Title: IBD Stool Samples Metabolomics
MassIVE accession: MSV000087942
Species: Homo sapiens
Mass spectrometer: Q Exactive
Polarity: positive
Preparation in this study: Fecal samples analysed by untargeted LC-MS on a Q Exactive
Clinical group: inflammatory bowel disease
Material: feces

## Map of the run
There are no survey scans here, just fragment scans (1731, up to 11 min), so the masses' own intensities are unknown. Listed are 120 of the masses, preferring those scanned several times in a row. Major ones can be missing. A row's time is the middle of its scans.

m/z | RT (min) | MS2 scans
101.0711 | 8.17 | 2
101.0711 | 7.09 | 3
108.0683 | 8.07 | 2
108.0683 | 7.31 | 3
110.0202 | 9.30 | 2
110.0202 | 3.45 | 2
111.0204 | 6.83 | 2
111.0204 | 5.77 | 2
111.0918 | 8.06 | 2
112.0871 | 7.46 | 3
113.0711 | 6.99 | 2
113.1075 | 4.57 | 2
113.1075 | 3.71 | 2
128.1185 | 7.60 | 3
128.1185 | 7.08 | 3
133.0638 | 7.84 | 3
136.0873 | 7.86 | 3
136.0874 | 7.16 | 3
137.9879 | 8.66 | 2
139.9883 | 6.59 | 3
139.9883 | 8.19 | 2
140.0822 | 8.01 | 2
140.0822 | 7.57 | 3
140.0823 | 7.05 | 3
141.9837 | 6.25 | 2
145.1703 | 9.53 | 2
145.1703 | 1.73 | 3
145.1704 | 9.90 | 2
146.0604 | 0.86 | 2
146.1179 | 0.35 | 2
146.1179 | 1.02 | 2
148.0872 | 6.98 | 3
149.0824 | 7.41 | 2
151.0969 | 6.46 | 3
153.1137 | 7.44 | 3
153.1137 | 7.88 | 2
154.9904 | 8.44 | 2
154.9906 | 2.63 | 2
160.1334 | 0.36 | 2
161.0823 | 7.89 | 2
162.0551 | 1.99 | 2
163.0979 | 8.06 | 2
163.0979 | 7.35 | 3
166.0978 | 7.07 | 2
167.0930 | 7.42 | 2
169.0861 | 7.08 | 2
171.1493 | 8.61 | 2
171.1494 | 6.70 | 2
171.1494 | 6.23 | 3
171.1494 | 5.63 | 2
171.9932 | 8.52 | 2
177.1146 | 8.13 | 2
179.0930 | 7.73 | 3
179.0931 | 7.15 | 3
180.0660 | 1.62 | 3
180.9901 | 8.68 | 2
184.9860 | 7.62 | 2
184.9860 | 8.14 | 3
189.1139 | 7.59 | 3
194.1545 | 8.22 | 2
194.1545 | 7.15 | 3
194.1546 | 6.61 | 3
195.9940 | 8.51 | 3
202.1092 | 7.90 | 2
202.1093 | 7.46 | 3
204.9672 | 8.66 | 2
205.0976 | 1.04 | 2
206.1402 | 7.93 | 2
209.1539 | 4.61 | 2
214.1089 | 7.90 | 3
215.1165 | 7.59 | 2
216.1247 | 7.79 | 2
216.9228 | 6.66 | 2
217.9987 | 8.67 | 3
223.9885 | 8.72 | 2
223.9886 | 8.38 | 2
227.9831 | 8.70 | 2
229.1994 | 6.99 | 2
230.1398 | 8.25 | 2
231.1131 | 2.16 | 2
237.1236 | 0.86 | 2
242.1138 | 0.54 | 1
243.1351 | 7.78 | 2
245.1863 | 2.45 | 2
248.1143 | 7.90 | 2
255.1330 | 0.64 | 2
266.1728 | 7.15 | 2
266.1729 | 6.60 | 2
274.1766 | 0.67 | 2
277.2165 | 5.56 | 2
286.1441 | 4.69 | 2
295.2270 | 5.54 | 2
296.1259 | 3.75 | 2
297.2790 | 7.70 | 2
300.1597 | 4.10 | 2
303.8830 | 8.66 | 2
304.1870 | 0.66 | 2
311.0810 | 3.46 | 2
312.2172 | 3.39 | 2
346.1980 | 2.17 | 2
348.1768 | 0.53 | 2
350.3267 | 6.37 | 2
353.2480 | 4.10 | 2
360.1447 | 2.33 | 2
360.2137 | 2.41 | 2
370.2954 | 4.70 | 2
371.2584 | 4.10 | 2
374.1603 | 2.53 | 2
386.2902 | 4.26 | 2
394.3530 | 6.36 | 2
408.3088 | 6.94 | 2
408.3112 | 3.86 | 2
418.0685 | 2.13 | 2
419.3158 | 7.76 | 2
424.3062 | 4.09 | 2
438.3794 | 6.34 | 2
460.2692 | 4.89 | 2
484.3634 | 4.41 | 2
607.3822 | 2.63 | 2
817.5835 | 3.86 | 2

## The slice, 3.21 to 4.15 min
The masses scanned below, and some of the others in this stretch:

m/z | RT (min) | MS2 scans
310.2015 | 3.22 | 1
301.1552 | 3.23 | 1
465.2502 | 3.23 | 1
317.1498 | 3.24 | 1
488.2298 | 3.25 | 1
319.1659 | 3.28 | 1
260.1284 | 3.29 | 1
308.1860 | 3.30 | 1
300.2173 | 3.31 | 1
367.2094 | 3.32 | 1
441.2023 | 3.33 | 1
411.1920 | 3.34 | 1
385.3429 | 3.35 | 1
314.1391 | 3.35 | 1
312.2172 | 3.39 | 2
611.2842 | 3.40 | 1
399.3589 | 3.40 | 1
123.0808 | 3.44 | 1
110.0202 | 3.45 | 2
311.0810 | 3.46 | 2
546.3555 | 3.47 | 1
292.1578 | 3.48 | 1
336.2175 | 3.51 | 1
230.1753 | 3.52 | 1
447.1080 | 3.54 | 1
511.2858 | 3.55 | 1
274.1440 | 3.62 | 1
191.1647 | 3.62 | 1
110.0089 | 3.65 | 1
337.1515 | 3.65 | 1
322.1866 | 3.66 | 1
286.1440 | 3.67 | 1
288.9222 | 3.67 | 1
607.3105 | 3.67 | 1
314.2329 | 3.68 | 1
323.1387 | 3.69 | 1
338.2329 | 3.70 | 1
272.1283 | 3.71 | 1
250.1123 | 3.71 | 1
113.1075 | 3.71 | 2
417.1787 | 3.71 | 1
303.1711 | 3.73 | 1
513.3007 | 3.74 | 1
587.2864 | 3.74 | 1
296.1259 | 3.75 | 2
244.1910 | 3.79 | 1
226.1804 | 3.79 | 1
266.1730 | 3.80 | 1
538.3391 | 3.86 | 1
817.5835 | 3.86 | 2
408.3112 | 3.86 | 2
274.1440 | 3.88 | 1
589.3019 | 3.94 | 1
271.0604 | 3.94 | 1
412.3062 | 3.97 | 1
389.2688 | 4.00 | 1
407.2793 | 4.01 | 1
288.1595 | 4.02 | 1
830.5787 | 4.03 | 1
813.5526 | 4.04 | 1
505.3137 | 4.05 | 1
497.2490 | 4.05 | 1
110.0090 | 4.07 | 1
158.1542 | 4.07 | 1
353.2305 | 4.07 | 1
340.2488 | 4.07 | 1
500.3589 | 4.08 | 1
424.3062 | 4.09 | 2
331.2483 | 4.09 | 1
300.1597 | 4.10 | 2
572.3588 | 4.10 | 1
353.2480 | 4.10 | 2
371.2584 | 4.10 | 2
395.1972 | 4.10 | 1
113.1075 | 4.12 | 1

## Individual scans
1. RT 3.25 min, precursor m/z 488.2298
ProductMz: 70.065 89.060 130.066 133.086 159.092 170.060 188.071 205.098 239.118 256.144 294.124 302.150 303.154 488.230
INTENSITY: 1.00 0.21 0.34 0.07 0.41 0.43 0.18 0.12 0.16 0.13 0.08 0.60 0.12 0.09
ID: Tentatively NC(Cc1c[nH]c2ccccc12)C(=O)N1CCCC1C(=O)NC(Cc1c[nH]c2ccccc12)C(=O)O or a related isomer (C27H29N5O4, [M+H]+). (p = 0.59).
Peak formulas, by exact mass: 70.065 = C4H8N+; 130.066 = C9H8N+; 159.092 = C10H11N2+; 170.060 = C11H8NO+; 188.071 = C11H10NO2+; 205.098 = C11H13N2O2+; 239.118 = C15H15N2O+; 256.144 = C15H18N3O+; 294.124 = C17H16N3O2+; 302.150 = C16H20N3O3+; 488.230 = C27H30N5O4+ (precursor)

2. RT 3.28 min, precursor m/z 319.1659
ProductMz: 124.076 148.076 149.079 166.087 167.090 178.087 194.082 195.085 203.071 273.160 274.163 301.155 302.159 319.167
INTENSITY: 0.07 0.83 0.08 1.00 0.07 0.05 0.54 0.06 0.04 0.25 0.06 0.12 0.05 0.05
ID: Ion C17H23N2O4+, likely [M+H]+ of C17H22N2O4; structure open. (p = 0.93).
Peak formulas, by exact mass: 124.076 = C7H10NO+; 148.076 = C9H10NO+; 166.087 = C9H12NO2+; 178.087 = C10H12NO2+; 194.082 = C10H12NO3+; 203.071 = C12H11O3+; 273.160 = C16H21N2O2+; 301.155 = C17H21N2O3+; 319.167 = C17H23N2O4+ (precursor)

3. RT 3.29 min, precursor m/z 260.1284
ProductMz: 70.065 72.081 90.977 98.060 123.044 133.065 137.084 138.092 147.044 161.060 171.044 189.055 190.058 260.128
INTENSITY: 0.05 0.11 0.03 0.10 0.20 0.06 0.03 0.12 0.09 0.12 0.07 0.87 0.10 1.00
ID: Level 3: related to the [M+H]+ ion of Piperyline, O=C(C=CC=Cc1ccc2c(c1)OCO2)N1CCCC1, with -C (-12.0000 Da). Ion C15H18NO3+, neutral C15H17NO3. The formula is firmer than the structure.
Peak formulas, by exact mass: 98.060 = C5H8NO+; 123.044 = C7H7O2+; 133.065 = C9H9O+; 147.044 = C9H7O2+; 161.060 = C10H9O2+; 171.044 = C11H7O2+; 189.055 = C11H9O3+; 260.128 = C15H18NO3+ (precursor)

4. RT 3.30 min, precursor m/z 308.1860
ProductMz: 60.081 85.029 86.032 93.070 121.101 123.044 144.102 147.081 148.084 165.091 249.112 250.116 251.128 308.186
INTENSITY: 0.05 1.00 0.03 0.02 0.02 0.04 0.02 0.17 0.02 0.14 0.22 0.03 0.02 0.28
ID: Composition C17H26NO4+; not identified further. (p = 1.00).
Peak formulas, by exact mass: 60.081 = C3H10N+; 85.029 = C4H5O2+; 147.081 = C10H11O+; 165.091 = C10H13O2+; 249.112 = C14H17O4+; 308.186 = C17H26NO4+ (precursor)

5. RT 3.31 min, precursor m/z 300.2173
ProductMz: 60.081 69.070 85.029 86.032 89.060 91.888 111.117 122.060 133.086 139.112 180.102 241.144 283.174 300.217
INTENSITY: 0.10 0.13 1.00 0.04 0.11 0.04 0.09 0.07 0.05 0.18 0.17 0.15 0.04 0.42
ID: Fragments are those of a acylcarnitine. Mass fits CAR 9:1, C16H29NO4, as [M+H]+.
Peak formulas, by exact mass: 60.081 = C3H10N+; 69.070 = C5H9+; 85.029 = C4H5O2+; 111.117 = C8H15+; 122.060 = C7H8NO+; 139.112 = C9H15O+; 241.144 = C13H21O4+; 300.217 = C16H30NO4+ (precursor)

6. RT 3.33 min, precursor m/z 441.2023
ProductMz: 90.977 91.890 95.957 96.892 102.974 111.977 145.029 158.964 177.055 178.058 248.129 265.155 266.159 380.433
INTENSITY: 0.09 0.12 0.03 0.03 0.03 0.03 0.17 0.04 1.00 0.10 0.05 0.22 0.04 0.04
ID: Diferuloyl putrescine, COc1cc(C=CC(=O)NCCCCNC(=O)C=Cc2ccc(O)c(OC)c2)ccc1O; C24H28N2O6, [M+H]+. No standard was run. (p = 0.92).
Peak formulas, by exact mass: 145.029 = C9H5O2+; 177.055 = C10H9O3+ feruloyl acylium; 248.129 = C14H18NO3+ from *CCCCNC(=O)C=Cc1ccc(O)c(OC)c1; 265.155 = C14H21N2O3+ from *NCCCCNC(=O)C=Cc1ccc(O)c(OC)c1
Ranked candidates for C24H28N2O6 [M+H]+: Diferuloyl putrescine, COc1cc(C=CC(=O)NCCCCNC(=O)C=Cc2ccc(O)c(OC)c2)ccc1O (0.92); none of these (0.08)

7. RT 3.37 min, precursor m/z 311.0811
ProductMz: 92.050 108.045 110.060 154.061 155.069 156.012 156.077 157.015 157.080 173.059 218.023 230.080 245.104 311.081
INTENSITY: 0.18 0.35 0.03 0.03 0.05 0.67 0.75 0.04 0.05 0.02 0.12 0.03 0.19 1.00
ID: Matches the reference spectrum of Sulfadimethoxine. Formula C12H14N4O4S, ion [M+H]+, structure COc1cc(NS(=O)(=O)c2ccc(N)cc2)nc(OC)n1. Could also be Sulfadoxine (COc1ncnc(NS(=O)(=O)c2ccc(N)cc2)c1OC).
Peak formulas, by exact mass: 92.050 = C6H6N+; 108.045 = C6H6NO+; 110.060 = C6H8NO+; 154.061 = C6H8N3O2+; 156.012 = C6H6NO2S+; 156.077 = C6H10N3O2+; 218.023 = C6H8N3O4S+; 245.104 = C12H13N4O2+; 311.081 = C12H15N4O4S+ (precursor)

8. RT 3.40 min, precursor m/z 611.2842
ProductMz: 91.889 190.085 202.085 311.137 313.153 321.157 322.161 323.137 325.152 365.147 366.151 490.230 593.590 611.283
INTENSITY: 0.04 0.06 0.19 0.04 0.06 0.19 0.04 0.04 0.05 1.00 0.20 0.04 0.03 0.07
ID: Ion C33H40N4NaO6+, likely [M+Na]+ of C33H40N4O6; structure open. (p = 0.96). Class: Tetrapyrroles and derivatives.
Peak formulas, by exact mass: 190.085 = C9H13NNaO2+; 202.085 = C10H13NNaO2+; 313.153 = C16H22N2NaO3+; 325.152 = C17H22N2NaO3+; 365.147 = C19H22N2NaO4+; 611.283 = C33H40N4NaO6+ (precursor)
Ranked candidates for C33H40N4O6 [M+Na]+: C=CC1=C(C)C(Cc2[nH]c(Cc3[nH]c(CC4NC(=O)C(C)=C4C=C)c(C)c3CCC(=O)O)c(CCC(=O)O)c2C)NC1=O (0.46); C=CC1=C(C)C(Cc2[nH]c(Cc3[nH]c(CC4NC(=O)C(C=C)=C4C)c(C)c3CCC(=O)O)c(CCC(=O)O)c2C)NC1=O (in silico) (0.04); none of these (0.50)

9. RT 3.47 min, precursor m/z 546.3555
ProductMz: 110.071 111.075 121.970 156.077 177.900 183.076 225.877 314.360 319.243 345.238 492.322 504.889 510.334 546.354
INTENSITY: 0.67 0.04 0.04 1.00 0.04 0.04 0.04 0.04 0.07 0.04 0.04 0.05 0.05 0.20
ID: Ion C30H48N3O6+, likely [M+H]+ of C30H47N3O6; structure open. (p = 0.96).
Peak formulas, by exact mass: 110.071 = C5H8N3+; 156.077 = C6H10N3O2+; 319.243 = C24H31+; 492.322 = C30H42N3O3+; 510.334 = C30H44N3O4+; 546.354 = C30H48N3O6+ (precursor)
Ranked candidates for C30H47N3O6 [M+H]+: His-CA, CC(CCC(=O)NC(Cc1cnc[nH]1)C(=O)O)C1CCC2C3C(O)CC4CC(O)CCC4(C)C3CC(O)C12C (0.14); His-bMCA, CC(CCC(=O)NC(Cc1cnc[nH]1)C(=O)O)C1CCC2C3C(O)C(O)C4CC(O)CCC4(C)C3CCC12C (in silico) (0.08); none of these (0.78)

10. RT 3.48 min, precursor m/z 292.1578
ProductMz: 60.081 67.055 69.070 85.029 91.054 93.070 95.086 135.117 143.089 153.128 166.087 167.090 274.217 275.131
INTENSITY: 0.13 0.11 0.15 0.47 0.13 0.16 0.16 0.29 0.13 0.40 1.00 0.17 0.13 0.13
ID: Ion C13H26NO4S+, likely [M+H]+ of C13H25NO4S; structure open. (p = 0.92). Class: Carboxylic acids and derivatives. This scan alone may not settle the call.
Peak formulas, by exact mass: 60.081 = C3H10N+; 67.055 = C5H7+; 69.070 = C5H9+; 85.029 = C4H5O2+; 91.054 = C7H7+; 93.070 = C7H9+; 95.086 = C7H11+; 135.117 = C10H15+; 143.089 = C8H15S+; 153.128 = C10H17O+; 275.131 = C13H23O4S+
Ranked candidates for C13H25NO4S [M+H]+: CCCCCCCCC(SCC(N)C(=O)O)C(=O)O (in silico) (0.10); none of these (0.90)

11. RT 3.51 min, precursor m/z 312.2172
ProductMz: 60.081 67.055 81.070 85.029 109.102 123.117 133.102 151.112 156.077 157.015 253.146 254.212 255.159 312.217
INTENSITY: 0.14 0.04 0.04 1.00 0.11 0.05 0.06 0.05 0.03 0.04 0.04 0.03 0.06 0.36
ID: Likely the lipid CAR 10:2 (C17H29NO4, [M+H]+). (p = 0.72).
Peak formulas, by exact mass: 60.081 = C3H10N+; 85.029 = C4H5O2+; 109.102 = C8H13+; 123.117 = C9H15+; 133.102 = C10H13+; 151.112 = C10H15O+; 255.159 = C14H23O4+; 312.217 = C17H30NO4+ (precursor)

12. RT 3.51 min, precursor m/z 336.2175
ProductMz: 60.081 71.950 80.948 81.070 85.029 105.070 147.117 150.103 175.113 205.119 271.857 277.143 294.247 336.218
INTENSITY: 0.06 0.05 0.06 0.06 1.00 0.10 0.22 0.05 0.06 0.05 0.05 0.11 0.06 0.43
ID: Composition C19H30NO4+; not identified further. (p = 1.00). Class: Fatty Acyls.
Peak formulas, by exact mass: 60.081 = C3H10N+; 81.070 = C6H9+; 85.029 = C4H5O2+; 105.070 = C8H9+; 147.117 = C11H15+; 175.113 = C12H15O+; 277.143 = C16H21O4+; 336.218 = C19H30NO4+ (precursor)

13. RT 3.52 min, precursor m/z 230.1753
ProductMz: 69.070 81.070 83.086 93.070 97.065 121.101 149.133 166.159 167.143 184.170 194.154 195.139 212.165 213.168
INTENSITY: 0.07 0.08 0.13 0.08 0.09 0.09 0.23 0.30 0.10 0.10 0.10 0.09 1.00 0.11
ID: Ion C12H24NO3+, likely [M+H]+ of C12H23NO3; structure open. (p = 0.95).
Peak formulas, by exact mass: 69.070 = C5H9+; 81.070 = C6H9+; 83.086 = C6H11+; 93.070 = C7H9+; 97.065 = C6H9O+; 121.101 = C9H13+; 149.133 = C11H17+; 166.159 = C11H20N+; 167.143 = C11H19O+; 184.170 = C11H22NO+; 194.154 = C12H20NO+; 195.139 = C12H19O2+; 212.165 = C12H22NO2+
Ranked candidates for C12H23NO3 [M+H]+: 12-amino-12-oxododecanoic acid, NC(=O)CCCCCCCCCCC(=O)O (in silico) (0.21); none of these (0.79)

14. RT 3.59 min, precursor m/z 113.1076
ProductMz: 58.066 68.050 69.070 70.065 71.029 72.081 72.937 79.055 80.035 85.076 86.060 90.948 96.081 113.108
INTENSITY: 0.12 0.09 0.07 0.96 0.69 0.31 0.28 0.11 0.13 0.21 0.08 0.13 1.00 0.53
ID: Composition C6H13N2+; not identified further. (p = 1.00).
Peak formulas, by exact mass: 58.066 = C3H8N+; 68.050 = C4H6N+; 69.070 = C5H9+; 70.065 = C4H8N+; 72.081 = C4H10N+; 85.076 = C4H9N2+; 96.081 = C6H10N+; 113.108 = C6H13N2+ (precursor)

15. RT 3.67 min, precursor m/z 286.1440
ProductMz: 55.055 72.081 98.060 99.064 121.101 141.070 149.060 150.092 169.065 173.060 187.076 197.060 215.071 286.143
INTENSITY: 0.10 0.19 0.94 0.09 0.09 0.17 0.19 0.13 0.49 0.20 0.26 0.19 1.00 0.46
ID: Ion C17H20NO3+, likely [M+H]+ of C17H19NO3; structure open. (p = 0.95).
Peak formulas, by exact mass: 55.055 = C4H7+; 72.081 = C4H10N+; 98.060 = C5H8NO+; 121.101 = C9H13+; 141.070 = C11H9+; 149.060 = C9H9O2+; 150.092 = C9H12NO+; 169.065 = C12H9O+; 173.060 = C11H9O2+; 187.076 = C12H11O2+; 197.060 = C13H9O2+; 215.071 = C13H11O3+; 286.143 = C17H20NO3+ (precursor)
Ranked candidates for C17H19NO3 [M+H]+: O=C(C=CC=CC=Cc1ccc(O)c(O)c1)N1CCCC1 (in silico) (0.17); none of these (0.83)

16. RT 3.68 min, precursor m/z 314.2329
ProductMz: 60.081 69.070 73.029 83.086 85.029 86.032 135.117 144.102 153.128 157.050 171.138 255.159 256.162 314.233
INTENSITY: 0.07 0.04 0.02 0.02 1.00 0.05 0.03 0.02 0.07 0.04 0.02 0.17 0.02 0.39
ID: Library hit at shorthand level: CAR 10:1 | C17H32NO4 | [M]+.
Peak formulas, by exact mass: 60.081 = C3H10N+; 85.029 = C4H5O2+; 135.117 = C10H15+; 153.128 = C10H17O+; 255.159 = C14H23O4+; 314.233 = C17H32NO4+ (precursor)

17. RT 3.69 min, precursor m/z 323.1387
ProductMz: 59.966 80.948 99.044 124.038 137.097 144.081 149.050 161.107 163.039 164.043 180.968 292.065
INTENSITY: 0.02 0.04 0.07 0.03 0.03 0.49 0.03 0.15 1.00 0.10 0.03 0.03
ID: Ion C19H19N2O3+, likely [M+H]+ of C19H18N2O3; structure open. (p = 0.98). Class: Indoles and derivatives.
Peak formulas, by exact mass: 99.044 = C5H7O2+; 144.081 = C10H10N+; 161.107 = C10H13N2+; 163.039 = C9H7O3+
Ranked candidates for C19H18N2O3 [M+H]+: O=C(C=Cc1ccc(O)c(O)c1)NCCc1c[nH]c2ccccc12 (0.24); O=C(C=Cc1ccc(O)c(O)c1)NCCc1cc2ccccc2[nH]1 (0.08); none of these (0.68)

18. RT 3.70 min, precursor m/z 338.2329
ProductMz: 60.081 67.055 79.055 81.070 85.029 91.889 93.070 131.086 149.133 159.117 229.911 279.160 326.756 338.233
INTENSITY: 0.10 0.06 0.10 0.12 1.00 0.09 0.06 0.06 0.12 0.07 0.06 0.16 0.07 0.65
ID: [M+H]+ of CAR 12:3, C19H31NO4 (rule-based lipid annotation).
Peak formulas, by exact mass: 60.081 = C3H10N+; 67.055 = C5H7+; 79.055 = C6H7+; 81.070 = C6H9+; 85.029 = C4H5O2+; 93.070 = C7H9+; 131.086 = C10H11+; 149.133 = C11H17+; 159.117 = C12H15+; 279.160 = C16H23O4+; 338.233 = C19H32NO4+ (precursor)

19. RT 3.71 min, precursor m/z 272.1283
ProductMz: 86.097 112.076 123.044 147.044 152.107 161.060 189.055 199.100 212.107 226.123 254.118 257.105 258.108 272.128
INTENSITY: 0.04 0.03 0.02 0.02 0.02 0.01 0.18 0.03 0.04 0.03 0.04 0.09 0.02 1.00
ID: Composition C16H18NO3+; not identified further. (p = 0.99).
Peak formulas, by exact mass: 86.097 = C5H12N+; 112.076 = C6H10NO+; 123.044 = C7H7O2+; 147.044 = C9H7O2+; 152.107 = C9H14NO+; 161.060 = C10H9O2+; 189.055 = C11H9O3+; 199.100 = C13H13NO+•; 212.107 = C14H14NO+; 226.123 = C15H16NO+; 254.118 = C16H16NO2+; 257.105 = C15H15NO3+•; 272.128 = C16H18NO3+ (precursor)

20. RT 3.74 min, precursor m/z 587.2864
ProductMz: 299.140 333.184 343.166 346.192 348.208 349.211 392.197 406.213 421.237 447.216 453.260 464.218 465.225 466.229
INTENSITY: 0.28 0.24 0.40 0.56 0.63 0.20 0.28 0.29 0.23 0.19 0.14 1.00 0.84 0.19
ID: Ion C33H39N4O6+, likely [M+H]+ of C33H38N4O6; structure open. (p = 0.95).
Peak formulas, by exact mass: 299.140 = C17H19N2O3+; 333.184 = C21H23N3O+•; 343.166 = C19H23N2O4+; 346.192 = C22H24N3O+; 348.208 = C22H26N3O+; 392.197 = C23H26N3O3+; 406.213 = C24H28N3O3+; 447.216 = C26H29N3O4+•; 464.218 = C26H30N3O5+
Ranked candidates for C33H38N4O6 [M+H]+: C=CC1=C(C)C(Cc2[nH]c(C=c3[nH]c(=CC4=NC(=O)C(C)C4=CC)c(C)c3CCC(=O)O)c(CCC(=O)O)c2C)NC1=O (0.22); none of these (0.78)

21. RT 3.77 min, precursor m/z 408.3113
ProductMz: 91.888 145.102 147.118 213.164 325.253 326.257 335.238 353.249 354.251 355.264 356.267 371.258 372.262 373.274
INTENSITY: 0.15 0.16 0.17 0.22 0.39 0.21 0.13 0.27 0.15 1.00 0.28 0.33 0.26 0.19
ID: Composition C24H42NO4+; not identified further. (p = 1.00).
Peak formulas, by exact mass: 145.102 = C11H13+; 147.118 = C11H15+; 213.164 = C16H21+; 325.253 = C23H33O+; 355.264 = C24H35O2+; 373.274 = C24H37O3+
Ranked candidates for C24H38O4 [M+NH4]+: Apocholic acid, CC(CCC(=O)O)C1CCC2=C3CCC4CC(O)CCC4(C)C3CC(O)C21C (0.27); 7alpha-hydroxy-3-oxo-5beta-cholan-24-oate, CC(CCC(=O)O)C1CCC2C3C(O)CC4CC(=O)CCC4(C)C3CCC12C (0.16); none of these (0.57)

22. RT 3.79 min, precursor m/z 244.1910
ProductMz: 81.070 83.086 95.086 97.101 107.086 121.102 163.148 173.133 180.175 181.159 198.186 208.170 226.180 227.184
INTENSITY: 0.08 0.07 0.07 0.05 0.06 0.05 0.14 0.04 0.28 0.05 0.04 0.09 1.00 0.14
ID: Ion C13H26NO3+, likely [M+H]+ of C13H25NO3; structure open. (p = 0.98).
Peak formulas, by exact mass: 81.070 = C6H9+; 83.086 = C6H11+; 95.086 = C7H11+; 97.101 = C7H13+; 107.086 = C8H11+; 121.102 = C9H13+; 163.148 = C12H19+; 180.175 = C12H22N+; 181.159 = C12H21O+; 198.186 = C12H24NO+; 208.170 = C13H22NO+; 226.180 = C13H24NO2+
Ranked candidates for C13H25NO3 [M+H]+: 13-amino-13-oxotridecanoic acid, NC(=O)CCCCCCCCCCCC(=O)O (in silico) (0.21); none of these (0.79)

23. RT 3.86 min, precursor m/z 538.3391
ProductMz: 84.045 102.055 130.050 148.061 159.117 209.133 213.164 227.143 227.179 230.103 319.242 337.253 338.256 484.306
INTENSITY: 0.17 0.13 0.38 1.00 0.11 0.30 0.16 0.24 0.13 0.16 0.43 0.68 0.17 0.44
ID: Tentative: Glu-CA (C29H47NO8, [M+H]+), CC(CCC(=O)NC(CCC(=O)O)C(=O)O)C1CCC2C3C(O)CC4CC(O)CCC4(C)C3CC(O)C12C, or a close isomer.
Peak formulas, by exact mass: 84.045 = C4H6NO+; 102.055 = C4H8NO2+; 130.050 = C5H8NO3+; 148.061 = C5H10NO4+; 159.117 = C12H15+; 209.133 = C16H17+; 213.164 = C16H21+; 227.143 = C16H19O+; 227.179 = C17H23+; 230.103 = C10H16NO5+; 484.306 = C29H42NO5+

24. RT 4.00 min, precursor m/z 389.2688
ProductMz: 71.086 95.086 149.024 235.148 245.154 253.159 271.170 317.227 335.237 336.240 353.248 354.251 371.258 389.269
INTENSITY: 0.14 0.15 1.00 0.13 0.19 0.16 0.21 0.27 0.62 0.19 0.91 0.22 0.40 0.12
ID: Composition C24H37O4+; not identified further. (p = 1.00).
Peak formulas, by exact mass: 71.086 = C5H11+; 95.086 = C7H11+; 149.024 = C8H5O3+; 245.154 = C16H21O2+; 271.170 = C18H23O2+; 317.227 = C24H29+; 335.237 = C24H31O+; 353.248 = C24H33O2+; 371.258 = C24H35O3+; 389.269 = C24H37O4+ (precursor)

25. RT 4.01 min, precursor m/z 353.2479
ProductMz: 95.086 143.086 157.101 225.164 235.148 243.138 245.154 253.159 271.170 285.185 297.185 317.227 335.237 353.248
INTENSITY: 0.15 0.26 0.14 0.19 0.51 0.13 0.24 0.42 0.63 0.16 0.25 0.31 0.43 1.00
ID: Composition C24H33O2+; not identified further. (p = 0.99).
Peak formulas, by exact mass: 95.086 = C7H11+; 143.086 = C11H11+; 157.101 = C12H13+; 225.164 = C17H21+; 235.148 = C18H19+; 243.138 = C16H19O2+; 245.154 = C16H21O2+; 253.159 = C18H21O+; 271.170 = C18H23O2+; 285.185 = C19H25O2+; 297.185 = C20H25O2+; 317.227 = C24H29+; 335.237 = C24H31O+; 353.248 = C24H33O2+ (precursor)

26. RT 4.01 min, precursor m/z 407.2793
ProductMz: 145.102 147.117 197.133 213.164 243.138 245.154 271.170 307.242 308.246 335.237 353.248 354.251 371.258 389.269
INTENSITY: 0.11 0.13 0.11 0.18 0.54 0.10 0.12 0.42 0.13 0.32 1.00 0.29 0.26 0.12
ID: Level 2: 3-alpha-7-beta-12-keto | C24H38O5 | [M+H]+ | CC(CCC(=O)O)C1CCC2C3C(O)CC4CC(O)CCC4(C)C3CC(=O)C12C Isomers are not excluded.
Peak formulas, by exact mass: 145.102 = C11H13+; 147.117 = C11H15+; 197.133 = C15H17+; 213.164 = C16H21+; 245.154 = C16H21O2+; 307.242 = C23H31+; 335.237 = C24H31O+; 353.248 = C24H33O2+; 371.258 = C24H35O3+; 389.269 = C24H37O4+

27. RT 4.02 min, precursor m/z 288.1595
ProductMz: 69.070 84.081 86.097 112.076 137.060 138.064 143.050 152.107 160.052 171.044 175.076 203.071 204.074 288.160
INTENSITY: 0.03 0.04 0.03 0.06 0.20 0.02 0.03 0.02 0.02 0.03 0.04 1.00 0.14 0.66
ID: Composition C17H22NO3+; not identified further. (p = 1.00).
Peak formulas, by exact mass: 112.076 = C6H10NO+; 137.060 = C8H9O2+; 175.076 = C11H11O2+; 203.071 = C12H11O3+; 288.160 = C17H22NO3+ (precursor)

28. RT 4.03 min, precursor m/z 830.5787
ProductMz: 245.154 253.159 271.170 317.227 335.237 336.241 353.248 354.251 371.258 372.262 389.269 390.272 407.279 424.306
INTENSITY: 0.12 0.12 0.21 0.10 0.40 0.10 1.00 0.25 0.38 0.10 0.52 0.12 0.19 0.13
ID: Elutes with scan 26, and the two masses fit one molecule, C24H38O5, as [M+H]+ there and [2M+NH4]+ here. [2M+NH4]+ of C24H38O5; best candidate, uncertain: 3-alpha-7-beta-12-keto, CC(CCC(=O)O)C1CCC2C3C(O)CC4CC(O)CCC4(C)C3CC(=O)C12C. This ion alone may not settle the call. (p = 0.56).
Peak formulas, by exact mass: 245.154 = C16H21O2+; 253.159 = C18H21O+; 271.170 = C18H23O2+; 317.227 = C24H29+; 335.237 = C24H31O+; 353.248 = C24H33O2+; 371.258 = C24H35O3+; 389.269 = C24H37O4+; 407.279 = C24H39O5+; 424.306 = C24H42NO5+

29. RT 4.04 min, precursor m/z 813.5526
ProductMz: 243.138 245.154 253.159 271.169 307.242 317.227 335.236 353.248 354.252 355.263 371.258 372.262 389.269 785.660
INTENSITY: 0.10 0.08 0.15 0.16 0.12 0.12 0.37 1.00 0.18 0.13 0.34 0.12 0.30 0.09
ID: Appears at about the same time as scan 26, and the two masses fit one molecule, C24H38O5, as [M+H]+ there and [2M+H]+ here. So this ion is probably C48H77O10+.
Peak formulas, by exact mass: 243.138 = C16H19O2+; 245.154 = C16H21O2+; 253.159 = C18H21O+; 271.169 = C18H23O2+; 307.242 = C23H31+; 317.227 = C24H29+; 353.248 = C24H33O2+; 355.263 = C24H35O2+; 371.258 = C24H35O3+; 389.269 = C24H37O4+

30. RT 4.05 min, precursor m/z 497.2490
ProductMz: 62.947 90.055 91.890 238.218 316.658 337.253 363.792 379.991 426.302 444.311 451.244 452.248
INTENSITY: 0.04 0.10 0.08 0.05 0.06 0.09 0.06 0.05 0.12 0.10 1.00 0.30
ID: Losses from the precursor: CH2O2 to 451.244. Low-mass fragments fit 90.055 C3H8NO2+. No formula scored well. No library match.

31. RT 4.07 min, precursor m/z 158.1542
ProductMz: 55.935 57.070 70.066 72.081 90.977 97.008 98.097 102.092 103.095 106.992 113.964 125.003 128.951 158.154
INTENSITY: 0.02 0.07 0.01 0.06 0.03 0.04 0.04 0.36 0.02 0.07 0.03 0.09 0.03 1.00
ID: Composition C9H20NO+; not identified further. (p = 1.00).
Peak formulas, by exact mass: 57.070 = C4H9+; 72.081 = C4H10N+; 98.097 = C6H12N+; 102.092 = C5H12NO+; 158.154 = C9H20NO+ (precursor)

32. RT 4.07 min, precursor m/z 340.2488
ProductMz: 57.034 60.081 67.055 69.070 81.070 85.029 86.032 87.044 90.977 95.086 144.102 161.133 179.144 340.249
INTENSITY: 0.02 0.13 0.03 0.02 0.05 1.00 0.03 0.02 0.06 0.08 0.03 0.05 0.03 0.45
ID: Composition C19H34NO4+; not identified further. (p = 1.00).
Peak formulas, by exact mass: 60.081 = C3H10N+; 81.070 = C6H9+; 85.029 = C4H5O2+; 95.086 = C7H11+; 161.133 = C12H17+; 340.249 = C19H34NO4+ (precursor)

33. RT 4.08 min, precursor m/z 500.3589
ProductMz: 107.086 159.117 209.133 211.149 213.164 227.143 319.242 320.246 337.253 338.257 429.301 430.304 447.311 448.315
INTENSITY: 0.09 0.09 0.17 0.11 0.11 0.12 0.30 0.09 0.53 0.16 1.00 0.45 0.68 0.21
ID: Ion C27H50NO7+, likely [M+NH4]+ of C27H46O7; structure open. (p = 0.95). Class: Steroids and steroid derivatives.
Peak formulas, by exact mass: 107.086 = C8H11+; 159.117 = C12H15+; 209.133 = C16H17+; 211.149 = C16H19+; 213.164 = C16H21+; 227.143 = C16H19O+; 337.253 = C24H33O+; 429.301 = C27H41O4+; 447.311 = C27H43O5+
Ranked candidates for C27H46O7 [M+NH4]+: CC(CCC(=O)OCC(O)CO)C1CCC2C3C(O)CC4CC(O)CCC4(C)C3CC(O)C12C (in silico) (0.09); CC(CCC(=O)OC(CO)CO)C1CCC2C3C(O)CC4CC(O)CCC4(C)C3CC(O)C12C (in silico) (0.03); none of these (0.88)

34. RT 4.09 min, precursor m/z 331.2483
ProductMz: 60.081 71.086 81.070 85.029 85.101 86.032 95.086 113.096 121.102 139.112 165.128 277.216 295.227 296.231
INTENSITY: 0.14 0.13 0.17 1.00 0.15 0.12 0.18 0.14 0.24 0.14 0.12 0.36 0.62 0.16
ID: Ion C18H35O5+, likely [M+H]+ of C18H34O5; structure open. (p = 0.93).
Peak formulas, by exact mass: 71.086 = C5H11+; 81.070 = C6H9+; 85.029 = C4H5O2+; 85.101 = C6H13+; 95.086 = C7H11+; 113.096 = C7H13O+; 121.102 = C9H13+; 139.112 = C9H15O+; 165.128 = C11H17O+; 277.216 = C18H29O2+; 295.227 = C18H31O3+

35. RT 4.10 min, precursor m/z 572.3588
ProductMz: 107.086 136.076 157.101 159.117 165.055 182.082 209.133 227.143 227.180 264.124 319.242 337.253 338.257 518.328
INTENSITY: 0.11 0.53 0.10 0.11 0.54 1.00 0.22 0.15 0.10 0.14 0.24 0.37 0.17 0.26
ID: Level 3: C33H49NO7 | [M+H]+ | Tyr-CA or isomer | CC(CCC(=O)NC(Cc1ccc(O)cc1)C(=O)O)C1CCC2C3C(O)CC4CC(O)CCC4(C)C3CC(O)C12C Ambiguous: Tyr-aMCA (CC(CCC(=O)NC(Cc1ccc(O)cc1)C(=O)O)C1CCC2C3C(O)C(O)C4CC(O)CCC4(C)C3CCC12C) fits too.
Peak formulas, by exact mass: 107.086 = C8H11+; 136.076 = C8H10NO+; 157.101 = C12H13+; 159.117 = C12H15+; 165.055 = C9H9O3+; 182.082 = C9H12NO3+; 209.133 = C16H17+; 227.143 = C16H19O+; 227.180 = C17H23+; 264.124 = C14H18NO4+; 319.242 = C24H31+; 337.253 = C24H33O+; 518.328 = C33H44NO4+

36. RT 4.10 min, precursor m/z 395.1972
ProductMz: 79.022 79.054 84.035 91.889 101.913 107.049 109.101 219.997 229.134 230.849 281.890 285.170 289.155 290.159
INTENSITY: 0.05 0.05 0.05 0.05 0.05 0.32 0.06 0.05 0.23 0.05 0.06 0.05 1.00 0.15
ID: Tentative composition C23H27N2O4+. This scan alone may not settle the call. (p = 0.74).
Peak formulas, by exact mass: 79.054 = C6H7+; 107.049 = C7H7O+; 109.101 = C8H13+; 229.134 = C14H17N2O+; 289.155 = C16H21N2O3+

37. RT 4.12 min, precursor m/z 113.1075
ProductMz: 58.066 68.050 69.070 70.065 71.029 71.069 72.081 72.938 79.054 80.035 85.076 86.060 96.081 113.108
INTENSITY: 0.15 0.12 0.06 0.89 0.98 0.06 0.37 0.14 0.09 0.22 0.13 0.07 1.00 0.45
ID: Composition C6H13N2+; not identified further. (p = 1.00).
Peak formulas, by exact mass: 58.066 = C3H8N+; 68.050 = C4H6N+; 69.070 = C5H9+; 70.065 = C4H8N+; 72.081 = C4H10N+; 85.076 = C4H9N2+; 96.081 = C6H10N+; 113.108 = C6H13N2+ (precursor)

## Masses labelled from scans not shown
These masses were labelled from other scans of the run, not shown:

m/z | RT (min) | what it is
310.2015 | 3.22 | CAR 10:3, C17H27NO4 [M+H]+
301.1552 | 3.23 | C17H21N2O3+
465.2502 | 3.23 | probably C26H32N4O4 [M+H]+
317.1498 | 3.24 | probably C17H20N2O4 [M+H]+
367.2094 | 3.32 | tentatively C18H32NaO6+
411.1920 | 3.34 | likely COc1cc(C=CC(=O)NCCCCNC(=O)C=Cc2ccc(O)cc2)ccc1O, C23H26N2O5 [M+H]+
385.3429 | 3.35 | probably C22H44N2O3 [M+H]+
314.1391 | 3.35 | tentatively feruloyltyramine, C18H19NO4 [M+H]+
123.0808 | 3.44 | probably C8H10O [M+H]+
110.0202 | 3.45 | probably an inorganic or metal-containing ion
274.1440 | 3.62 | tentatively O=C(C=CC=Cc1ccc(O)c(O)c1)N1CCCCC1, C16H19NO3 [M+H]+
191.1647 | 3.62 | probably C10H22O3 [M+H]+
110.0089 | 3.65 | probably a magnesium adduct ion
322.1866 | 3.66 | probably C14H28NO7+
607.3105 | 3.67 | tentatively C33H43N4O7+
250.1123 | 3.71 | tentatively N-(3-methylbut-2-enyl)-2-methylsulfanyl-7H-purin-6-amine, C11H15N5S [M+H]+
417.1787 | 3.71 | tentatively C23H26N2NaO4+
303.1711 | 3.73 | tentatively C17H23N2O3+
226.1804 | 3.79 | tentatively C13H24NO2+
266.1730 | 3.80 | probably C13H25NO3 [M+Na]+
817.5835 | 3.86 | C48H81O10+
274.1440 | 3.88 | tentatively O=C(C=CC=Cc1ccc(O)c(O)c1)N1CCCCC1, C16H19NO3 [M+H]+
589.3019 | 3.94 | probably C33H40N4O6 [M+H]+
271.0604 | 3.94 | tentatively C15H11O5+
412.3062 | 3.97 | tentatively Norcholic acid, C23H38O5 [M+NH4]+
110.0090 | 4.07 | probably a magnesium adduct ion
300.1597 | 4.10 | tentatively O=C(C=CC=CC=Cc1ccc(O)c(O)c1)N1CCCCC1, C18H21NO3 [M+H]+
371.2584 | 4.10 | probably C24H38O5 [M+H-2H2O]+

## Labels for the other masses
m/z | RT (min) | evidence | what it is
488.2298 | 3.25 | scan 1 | tentatively NC(Cc1c[nH]c2ccccc12)C(=O)N1CCCC1C(=O)NC(Cc1c[nH]c2ccccc12)C(=O)O or an isomer, C27H29N5O4 [M+H]+
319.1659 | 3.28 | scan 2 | probably C17H22N2O4 [M+H]+
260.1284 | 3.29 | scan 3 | probably C15H17NO3 [M+H]+
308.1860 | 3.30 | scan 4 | C17H26NO4+
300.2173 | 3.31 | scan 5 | CAR 9:1, C16H29NO4 [M+H]+
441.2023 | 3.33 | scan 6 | Diferuloyl putrescine, C24H28N2O6 [M+H]+
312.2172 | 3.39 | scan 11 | likely CAR 10:2, C17H29NO4 [M+H]+
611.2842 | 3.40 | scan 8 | probably C33H40N4O6 [M+Na]+
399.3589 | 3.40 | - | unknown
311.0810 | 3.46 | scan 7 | putatively Sulfadimethoxine or an isomer, C12H14N4O4S [M+H]+, often an added standard
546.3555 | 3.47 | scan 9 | probably C30H47N3O6 [M+H]+
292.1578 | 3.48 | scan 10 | probably C13H25NO4S [M+H]+
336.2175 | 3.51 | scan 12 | C19H30NO4+
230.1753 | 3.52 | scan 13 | probably C12H23NO3 [M+H]+
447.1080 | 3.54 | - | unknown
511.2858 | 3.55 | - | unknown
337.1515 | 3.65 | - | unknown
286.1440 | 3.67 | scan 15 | probably C17H19NO3 [M+H]+
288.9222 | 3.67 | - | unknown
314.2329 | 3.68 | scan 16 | putatively CAR 10:1, C17H32NO4 [M]+
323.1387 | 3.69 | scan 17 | probably C19H18N2O3 [M+H]+
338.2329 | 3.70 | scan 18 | CAR 12:3, C19H31NO4 [M+H]+
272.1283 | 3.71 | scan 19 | C16H18NO3+
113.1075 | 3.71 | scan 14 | C6H13N2+
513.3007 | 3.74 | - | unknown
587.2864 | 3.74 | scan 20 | probably C33H38N4O6 [M+H]+
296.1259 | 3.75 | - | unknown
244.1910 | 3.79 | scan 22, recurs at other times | probably C13H25NO3 [M+H]+ (perhaps background, or a peak's tail)
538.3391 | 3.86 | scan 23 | tentatively Glu-CA or an isomer, C29H47NO8 [M+H]+
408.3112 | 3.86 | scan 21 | C24H42NO4+
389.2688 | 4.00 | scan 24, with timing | probably [M+H-H2O]+ of the molecule that gives 407.2793 (putatively 3-alpha-7-beta-12-keto)
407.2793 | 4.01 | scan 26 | putatively 3-alpha-7-beta-12-keto, C24H38O5 [M+H]+
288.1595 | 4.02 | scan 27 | C17H22NO3+
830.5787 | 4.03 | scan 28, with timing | probably [2M+NH4]+ of the molecule that gives 407.2793 (putatively 3-alpha-7-beta-12-keto)
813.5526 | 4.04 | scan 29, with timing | probably [2M+H]+ of the molecule that gives 407.2793 (putatively 3-alpha-7-beta-12-keto)
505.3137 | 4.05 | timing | probably [M+Na]+ of the molecule that gives 500.3589 (C27H46O7)
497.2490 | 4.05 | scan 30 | unknown
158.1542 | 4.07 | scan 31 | C9H20NO+
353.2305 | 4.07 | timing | probably [M+Na]+ of the molecule that gives 331.2483 (C18H34O5)
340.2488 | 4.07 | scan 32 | C19H34NO4+
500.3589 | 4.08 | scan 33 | probably C27H46O7 [M+NH4]+
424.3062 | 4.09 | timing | probably [M+NH4]+ of the molecule that gives 407.2793 (putatively 3-alpha-7-beta-12-keto)
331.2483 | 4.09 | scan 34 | probably C18H34O5 [M+H]+
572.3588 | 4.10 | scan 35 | tentatively Tyr-CA or an isomer, C33H49NO7 [M+H]+
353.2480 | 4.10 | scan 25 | C24H33O2+
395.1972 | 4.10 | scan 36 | tentatively C23H27N2O4+
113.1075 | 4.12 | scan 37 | C6H13N2+

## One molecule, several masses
- At 4.01 min, 5 masses probably come from one molecule, putatively 3-alpha-7-beta-12-keto (C24H38O5): 407.2793 [M+H]+, 424.3062 [M+NH4]+, 389.2688 [M+H-H2O]+, 813.5526 [2M+H]+ and 830.5787 [2M+NH4]+.
- At 4.08 min, 2 masses probably come from one molecule, C27H46O7: 500.3589 [M+NH4]+ and 505.3137 [M+Na]+.
- At 4.09 min, 2 masses probably come from one molecule, C18H34O5: 331.2483 [M+H]+ and 353.2305 [M+Na]+.